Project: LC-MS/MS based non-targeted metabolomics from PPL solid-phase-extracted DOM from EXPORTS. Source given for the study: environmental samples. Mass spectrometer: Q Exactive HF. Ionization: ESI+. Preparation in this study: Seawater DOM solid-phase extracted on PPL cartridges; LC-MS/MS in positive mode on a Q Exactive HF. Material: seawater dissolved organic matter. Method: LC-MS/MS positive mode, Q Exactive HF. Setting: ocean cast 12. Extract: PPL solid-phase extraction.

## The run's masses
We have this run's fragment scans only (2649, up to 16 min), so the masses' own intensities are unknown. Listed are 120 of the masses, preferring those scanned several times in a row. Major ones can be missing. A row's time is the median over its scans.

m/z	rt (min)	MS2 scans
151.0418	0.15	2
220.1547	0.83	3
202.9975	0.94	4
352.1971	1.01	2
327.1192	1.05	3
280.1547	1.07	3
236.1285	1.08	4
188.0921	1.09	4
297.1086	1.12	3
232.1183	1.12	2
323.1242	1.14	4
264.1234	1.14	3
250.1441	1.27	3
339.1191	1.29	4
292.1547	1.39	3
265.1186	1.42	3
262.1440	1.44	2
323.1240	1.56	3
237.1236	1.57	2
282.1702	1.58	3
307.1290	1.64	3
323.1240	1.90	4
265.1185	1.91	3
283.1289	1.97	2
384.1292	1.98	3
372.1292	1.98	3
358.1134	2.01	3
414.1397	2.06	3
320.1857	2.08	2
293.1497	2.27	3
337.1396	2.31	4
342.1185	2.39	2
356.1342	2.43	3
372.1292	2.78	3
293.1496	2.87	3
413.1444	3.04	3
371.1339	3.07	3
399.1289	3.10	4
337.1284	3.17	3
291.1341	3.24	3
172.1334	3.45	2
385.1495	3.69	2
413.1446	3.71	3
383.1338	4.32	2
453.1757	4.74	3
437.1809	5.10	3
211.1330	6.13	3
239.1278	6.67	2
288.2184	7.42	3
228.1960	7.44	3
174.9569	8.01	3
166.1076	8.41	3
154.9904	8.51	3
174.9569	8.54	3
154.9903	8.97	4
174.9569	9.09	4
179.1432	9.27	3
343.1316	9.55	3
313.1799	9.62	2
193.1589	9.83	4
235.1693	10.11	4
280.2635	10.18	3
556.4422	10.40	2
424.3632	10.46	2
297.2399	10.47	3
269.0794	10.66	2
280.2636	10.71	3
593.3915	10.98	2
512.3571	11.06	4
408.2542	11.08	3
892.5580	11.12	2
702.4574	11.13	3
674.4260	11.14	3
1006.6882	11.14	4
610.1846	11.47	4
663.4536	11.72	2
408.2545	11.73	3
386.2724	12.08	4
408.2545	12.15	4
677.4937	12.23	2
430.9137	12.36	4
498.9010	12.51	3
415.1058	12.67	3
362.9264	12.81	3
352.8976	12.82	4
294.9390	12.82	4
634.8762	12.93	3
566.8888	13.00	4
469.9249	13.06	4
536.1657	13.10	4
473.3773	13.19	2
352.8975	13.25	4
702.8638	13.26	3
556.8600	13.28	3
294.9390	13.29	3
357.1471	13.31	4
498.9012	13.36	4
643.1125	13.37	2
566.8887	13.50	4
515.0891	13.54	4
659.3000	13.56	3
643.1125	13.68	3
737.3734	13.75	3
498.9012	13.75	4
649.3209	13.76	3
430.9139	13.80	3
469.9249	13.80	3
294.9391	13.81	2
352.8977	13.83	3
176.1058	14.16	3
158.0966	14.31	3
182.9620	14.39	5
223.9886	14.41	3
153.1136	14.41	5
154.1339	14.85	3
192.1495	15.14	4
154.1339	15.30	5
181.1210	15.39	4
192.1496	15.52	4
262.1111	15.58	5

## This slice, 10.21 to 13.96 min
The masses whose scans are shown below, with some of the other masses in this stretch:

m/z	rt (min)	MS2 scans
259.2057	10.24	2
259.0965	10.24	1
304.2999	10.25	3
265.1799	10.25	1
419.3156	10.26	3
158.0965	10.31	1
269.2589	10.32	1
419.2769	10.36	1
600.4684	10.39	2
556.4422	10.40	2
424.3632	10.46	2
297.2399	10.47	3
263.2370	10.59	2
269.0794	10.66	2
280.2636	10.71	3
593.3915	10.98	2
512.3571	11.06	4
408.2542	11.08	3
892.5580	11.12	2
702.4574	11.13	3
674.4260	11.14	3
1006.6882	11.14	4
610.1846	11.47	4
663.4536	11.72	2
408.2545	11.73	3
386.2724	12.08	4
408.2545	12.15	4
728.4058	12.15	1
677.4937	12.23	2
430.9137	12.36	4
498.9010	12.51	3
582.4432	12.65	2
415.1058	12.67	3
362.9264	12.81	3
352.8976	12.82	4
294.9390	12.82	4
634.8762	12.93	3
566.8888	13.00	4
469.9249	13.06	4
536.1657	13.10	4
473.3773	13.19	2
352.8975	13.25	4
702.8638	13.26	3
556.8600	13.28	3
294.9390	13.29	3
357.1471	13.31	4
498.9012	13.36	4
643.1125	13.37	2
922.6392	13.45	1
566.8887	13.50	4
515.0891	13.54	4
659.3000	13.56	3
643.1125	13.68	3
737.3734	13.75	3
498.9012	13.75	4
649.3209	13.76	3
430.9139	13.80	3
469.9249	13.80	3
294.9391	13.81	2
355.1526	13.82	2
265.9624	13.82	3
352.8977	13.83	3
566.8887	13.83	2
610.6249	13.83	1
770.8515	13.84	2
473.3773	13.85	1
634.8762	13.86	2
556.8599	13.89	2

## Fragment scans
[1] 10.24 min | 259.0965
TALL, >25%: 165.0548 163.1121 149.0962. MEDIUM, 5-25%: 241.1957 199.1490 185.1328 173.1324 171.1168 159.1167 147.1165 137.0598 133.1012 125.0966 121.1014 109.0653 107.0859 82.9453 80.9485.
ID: Ion C15H15O4+, likely [M+H]+ of C15H14O4; structure open.

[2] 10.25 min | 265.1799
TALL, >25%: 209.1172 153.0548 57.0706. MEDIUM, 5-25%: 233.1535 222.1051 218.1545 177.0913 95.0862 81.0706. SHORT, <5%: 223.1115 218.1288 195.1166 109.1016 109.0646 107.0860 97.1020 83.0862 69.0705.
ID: Tentatively Methyl 3,5-di-tert-butyl-4-hydroxybenzoate, COC(=O)c1cc(C(C)(C)C)c(O)c(C(C)(C)C)c1 (C16H24O3, [M+H]+). Estimated probability 0.51. Likely class: Benzene and substituted derivatives.
Structure candidates for C16H24O3 [M+H]+, most likely first: Methyl 3,5-di-tert-butyl-4-hydroxybenzoate, COC(=O)c1cc(C(C)(C)C)c(O)c(C(C)(C)C)c1: 0.51 | something else: 0.49
Peak formulas, by exact mass: 57.0706 = C4H9+ | 81.0706 = C6H9+ | 95.0862 = C7H11+ | 107.0860 = C8H11+ | 109.0646 = C7H9O+ | 153.0548 = C8H9O3+ | 177.0913 = C11H13O2+ | 209.1172 = C12H17O3+ | 233.1535 = C15H21O2+

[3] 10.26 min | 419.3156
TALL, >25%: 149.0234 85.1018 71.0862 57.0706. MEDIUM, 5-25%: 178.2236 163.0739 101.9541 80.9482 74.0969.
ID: Ion C26H43O4+, likely [M+H]+ of C26H42O4; structure open. Estimated probability 0.97.
Peak formulas, by exact mass: 57.0706 = C4H9+ | 71.0862 = C5H11+ | 85.1018 = C6H13+ | 149.0234 = C8H5O3+

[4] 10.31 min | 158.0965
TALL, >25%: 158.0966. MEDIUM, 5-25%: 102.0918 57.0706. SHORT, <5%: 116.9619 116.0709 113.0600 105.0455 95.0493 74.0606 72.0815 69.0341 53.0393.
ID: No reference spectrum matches. Formula: undetermined.

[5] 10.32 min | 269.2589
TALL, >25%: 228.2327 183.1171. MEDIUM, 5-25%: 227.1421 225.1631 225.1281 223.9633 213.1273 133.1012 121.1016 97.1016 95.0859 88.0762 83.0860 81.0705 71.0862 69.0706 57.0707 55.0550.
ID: Best ion formula, uncertain: C16H33N2O+. This ion alone may not settle the call. Estimated probability 0.89.
Peak formulas, by exact mass: 55.0550 = C4H7+ | 57.0707 = C4H9+ | 69.0706 = C5H9+ | 71.0862 = C5H11+ | 81.0705 = C6H9+ | 83.0860 = C6H11+ | 88.0762 = C4H10NO+ | 95.0859 = C7H11+ | 97.1016 = C7H13+ | 121.1016 = C9H13+ | 133.1012 = C10H13+ | 228.2327 = C14H30NO+

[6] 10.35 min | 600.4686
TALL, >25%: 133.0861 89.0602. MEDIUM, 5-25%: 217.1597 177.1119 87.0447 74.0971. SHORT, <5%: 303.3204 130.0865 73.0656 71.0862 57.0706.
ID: Likely Polidocanol, CCCCCCCCCCCCOCCOCCOCCOCCOCCOCCOCCOCCOCCO or a close isomer (C30H62O10, [M+NH4]+). Estimated probability 0.87.
Peak formulas, by exact mass: 87.0447 = C4H7O2+ | 89.0602 = C4H9O2+ | 133.0861 = C6H13O3+ | 177.1119 = C8H17O4+ | 217.1597 = C15H21O+

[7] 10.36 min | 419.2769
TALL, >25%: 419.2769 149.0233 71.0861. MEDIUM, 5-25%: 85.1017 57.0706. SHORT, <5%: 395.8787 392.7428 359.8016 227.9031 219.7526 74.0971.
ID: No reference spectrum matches. Formula: undetermined. Small ions: 85.1017 C6H13+, 74.0971 C4H12N+, 71.0861 C5H11+.

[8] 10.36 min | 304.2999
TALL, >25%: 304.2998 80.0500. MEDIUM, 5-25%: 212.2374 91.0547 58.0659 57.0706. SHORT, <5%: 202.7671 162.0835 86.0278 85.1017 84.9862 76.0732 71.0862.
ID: Likely Benzododecinium, CCCCCCCCCCCC[N+](C)(C)Cc1ccccc1 or a close isomer (C21H38N, [M]+). Estimated probability 0.70.
Peak formulas, by exact mass: 57.0706 = C4H9+ | 58.0659 = C3H8N+ | 71.0862 = C5H11+ | 80.0500 = C5H6N+ | 85.1017 = C6H13+ | 91.0547 = C7H7+ | 212.2374 = C14H30N+ | 304.2998 = C21H38N+ (precursor)

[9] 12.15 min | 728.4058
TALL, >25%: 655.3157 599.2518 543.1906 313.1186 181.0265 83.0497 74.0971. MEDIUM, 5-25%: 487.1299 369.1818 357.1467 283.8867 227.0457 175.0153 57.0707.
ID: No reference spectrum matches. Formula: undetermined. Small ions: 83.0497 C5H7O+, 74.0971 C4H12N+.

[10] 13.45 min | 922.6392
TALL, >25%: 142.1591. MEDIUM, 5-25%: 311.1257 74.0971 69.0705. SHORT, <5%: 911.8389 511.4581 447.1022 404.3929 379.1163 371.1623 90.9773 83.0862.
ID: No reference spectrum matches. Formula: undetermined. Small ions: 142.1591 C9H20N+, 74.0971 C4H12N+, 69.0705 C5H9+.

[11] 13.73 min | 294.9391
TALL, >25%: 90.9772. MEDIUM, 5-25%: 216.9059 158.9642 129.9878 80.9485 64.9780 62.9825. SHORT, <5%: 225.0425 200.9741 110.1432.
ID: Reads as salt cluster ion. Estimated probability 0.80.

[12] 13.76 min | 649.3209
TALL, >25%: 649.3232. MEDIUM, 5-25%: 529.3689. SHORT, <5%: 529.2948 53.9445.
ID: Best ion formula, uncertain: C33H54NaO7S2+. Estimated probability 0.52.
Peak formulas, by exact mass: 529.3689 = C31H54NaO3S+ | 649.3232 = C33H54NaO7S2+ (precursor)

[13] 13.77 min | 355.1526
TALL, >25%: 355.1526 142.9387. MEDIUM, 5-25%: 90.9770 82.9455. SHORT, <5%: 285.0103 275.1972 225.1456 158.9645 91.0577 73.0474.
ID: Reads as siloxane background ion. A better scan would help confirm this. Estimated probability 0.93.

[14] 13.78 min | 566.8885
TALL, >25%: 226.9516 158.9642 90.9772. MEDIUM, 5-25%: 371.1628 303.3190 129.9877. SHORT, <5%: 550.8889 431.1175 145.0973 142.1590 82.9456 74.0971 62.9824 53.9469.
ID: Reads as salt cluster ion. Estimated probability 0.80.

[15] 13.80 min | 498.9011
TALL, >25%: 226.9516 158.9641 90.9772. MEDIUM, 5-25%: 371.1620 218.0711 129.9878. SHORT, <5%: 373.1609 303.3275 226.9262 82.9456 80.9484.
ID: Reads as salt cluster ion. Estimated probability 0.96.

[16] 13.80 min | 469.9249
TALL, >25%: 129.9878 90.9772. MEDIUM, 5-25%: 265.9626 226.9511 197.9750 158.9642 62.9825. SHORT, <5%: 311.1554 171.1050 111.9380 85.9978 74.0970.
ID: Reads as inorganic or metal-containing ion. Estimated probability 0.80.

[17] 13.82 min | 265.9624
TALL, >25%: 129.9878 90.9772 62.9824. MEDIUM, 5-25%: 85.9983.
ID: Reads as inorganic or metal-containing ion. Estimated probability 0.80.

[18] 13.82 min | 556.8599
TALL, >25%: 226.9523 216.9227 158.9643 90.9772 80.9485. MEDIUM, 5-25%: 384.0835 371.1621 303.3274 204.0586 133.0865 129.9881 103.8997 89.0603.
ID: Reads as inorganic or metal-containing ion. Estimated probability 0.80.

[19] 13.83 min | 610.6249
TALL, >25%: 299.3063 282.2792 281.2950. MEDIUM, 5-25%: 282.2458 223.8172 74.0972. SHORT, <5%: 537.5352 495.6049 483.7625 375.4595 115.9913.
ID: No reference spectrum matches. Formula candidates: C38H80N3O2+, score 0.56. The first would be C38H79N3O2 as [M+H]+. Assuming C38H80N3O2+: assigned ions: 299.3063 C18H39N2O+, 282.2792 C18H36NO+, 74.0972 C4H12N+.

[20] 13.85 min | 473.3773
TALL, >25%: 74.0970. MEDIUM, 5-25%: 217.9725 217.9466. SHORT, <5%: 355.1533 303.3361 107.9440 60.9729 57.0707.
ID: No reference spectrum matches. Formula candidates: C26H53N2O3S+, score 0.19. Small ions: 74.0970 C4H12N+.

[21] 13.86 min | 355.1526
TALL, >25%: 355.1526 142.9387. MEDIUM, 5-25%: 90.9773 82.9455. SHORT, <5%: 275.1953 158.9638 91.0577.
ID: Reads as siloxane background ion. A better scan would help confirm this. Estimated probability 0.93.

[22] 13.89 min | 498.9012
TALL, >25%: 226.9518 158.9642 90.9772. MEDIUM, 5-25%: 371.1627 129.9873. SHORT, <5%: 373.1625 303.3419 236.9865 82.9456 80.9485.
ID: Reads as salt cluster ion. Estimated probability 0.96.

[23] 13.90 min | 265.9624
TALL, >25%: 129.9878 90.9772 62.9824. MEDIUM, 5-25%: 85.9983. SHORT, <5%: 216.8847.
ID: Reads as inorganic or metal-containing ion. Estimated probability 0.80.

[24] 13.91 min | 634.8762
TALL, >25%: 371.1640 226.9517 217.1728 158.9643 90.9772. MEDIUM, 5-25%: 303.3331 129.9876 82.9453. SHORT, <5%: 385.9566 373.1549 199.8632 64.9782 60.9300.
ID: Reads as salt cluster ion. Estimated probability 0.80.

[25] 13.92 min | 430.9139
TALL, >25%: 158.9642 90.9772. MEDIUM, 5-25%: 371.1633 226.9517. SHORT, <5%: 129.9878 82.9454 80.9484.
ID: Reads as salt cluster ion. Estimated probability 0.84.

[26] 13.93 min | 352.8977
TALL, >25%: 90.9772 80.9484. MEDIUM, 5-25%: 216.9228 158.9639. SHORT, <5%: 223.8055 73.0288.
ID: Reads as inorganic or metal-containing ion. Estimated probability 0.80.

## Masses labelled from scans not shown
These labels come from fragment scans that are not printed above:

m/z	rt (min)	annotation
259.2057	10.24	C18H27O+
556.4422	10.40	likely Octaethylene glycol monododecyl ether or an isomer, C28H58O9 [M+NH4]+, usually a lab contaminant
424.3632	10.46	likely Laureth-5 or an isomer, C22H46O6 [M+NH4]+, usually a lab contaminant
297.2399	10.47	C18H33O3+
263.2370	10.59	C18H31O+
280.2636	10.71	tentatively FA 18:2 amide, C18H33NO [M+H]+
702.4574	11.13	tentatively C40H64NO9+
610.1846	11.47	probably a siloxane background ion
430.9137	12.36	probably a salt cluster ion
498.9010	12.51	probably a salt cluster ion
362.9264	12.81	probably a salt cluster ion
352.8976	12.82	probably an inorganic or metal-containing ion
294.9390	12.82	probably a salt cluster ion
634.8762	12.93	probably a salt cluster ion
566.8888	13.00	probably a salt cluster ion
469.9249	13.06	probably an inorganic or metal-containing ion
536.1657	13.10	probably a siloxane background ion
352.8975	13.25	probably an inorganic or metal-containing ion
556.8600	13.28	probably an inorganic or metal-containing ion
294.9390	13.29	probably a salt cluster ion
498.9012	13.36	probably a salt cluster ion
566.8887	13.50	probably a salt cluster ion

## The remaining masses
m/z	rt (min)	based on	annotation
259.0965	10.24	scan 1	probably C15H14O4 [M+H]+
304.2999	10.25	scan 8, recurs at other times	likely Benzododecinium or an isomer, C21H38N [M]+, usually a lab contaminant (perhaps background, or a peak's tail)
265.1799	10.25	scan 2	tentatively Methyl 3,5-di-tert-butyl-4-hydroxybenzoate, C16H24O3 [M+H]+, usually a lab contaminant
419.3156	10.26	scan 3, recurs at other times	probably C26H42O4 [M+H]+ (perhaps background, or a peak's tail)
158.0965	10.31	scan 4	unlabelled
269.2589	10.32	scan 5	tentatively C16H33N2O+
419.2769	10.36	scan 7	unlabelled
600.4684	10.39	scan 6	likely Polidocanol or an isomer, C30H62O10 [M+NH4]+, usually a lab contaminant
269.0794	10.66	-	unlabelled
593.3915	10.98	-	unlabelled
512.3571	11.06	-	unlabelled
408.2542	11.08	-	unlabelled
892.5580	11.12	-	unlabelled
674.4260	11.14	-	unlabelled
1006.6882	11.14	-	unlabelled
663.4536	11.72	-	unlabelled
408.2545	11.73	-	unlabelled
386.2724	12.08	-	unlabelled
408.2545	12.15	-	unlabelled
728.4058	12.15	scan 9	unlabelled
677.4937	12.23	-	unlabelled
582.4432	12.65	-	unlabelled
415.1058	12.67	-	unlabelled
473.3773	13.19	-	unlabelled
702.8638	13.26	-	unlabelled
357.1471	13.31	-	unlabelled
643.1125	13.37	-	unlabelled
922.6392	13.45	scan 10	unlabelled
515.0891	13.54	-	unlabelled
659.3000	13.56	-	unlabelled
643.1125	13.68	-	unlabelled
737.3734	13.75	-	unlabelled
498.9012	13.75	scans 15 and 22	probably a salt cluster ion
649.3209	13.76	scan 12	tentatively C33H54NaO7S2+
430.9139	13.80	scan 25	probably a salt cluster ion
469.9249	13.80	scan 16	probably an inorganic or metal-containing ion
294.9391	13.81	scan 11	probably a salt cluster ion
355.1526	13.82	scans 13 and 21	probably a siloxane background ion
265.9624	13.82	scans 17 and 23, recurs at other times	probably an inorganic or metal-containing ion (perhaps background, or a peak's tail)
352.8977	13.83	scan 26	probably an inorganic or metal-containing ion
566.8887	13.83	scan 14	probably a salt cluster ion
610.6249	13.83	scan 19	unlabelled
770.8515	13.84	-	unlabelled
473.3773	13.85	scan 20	unlabelled
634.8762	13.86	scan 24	probably a salt cluster ion
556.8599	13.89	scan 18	probably an inorganic or metal-containing ion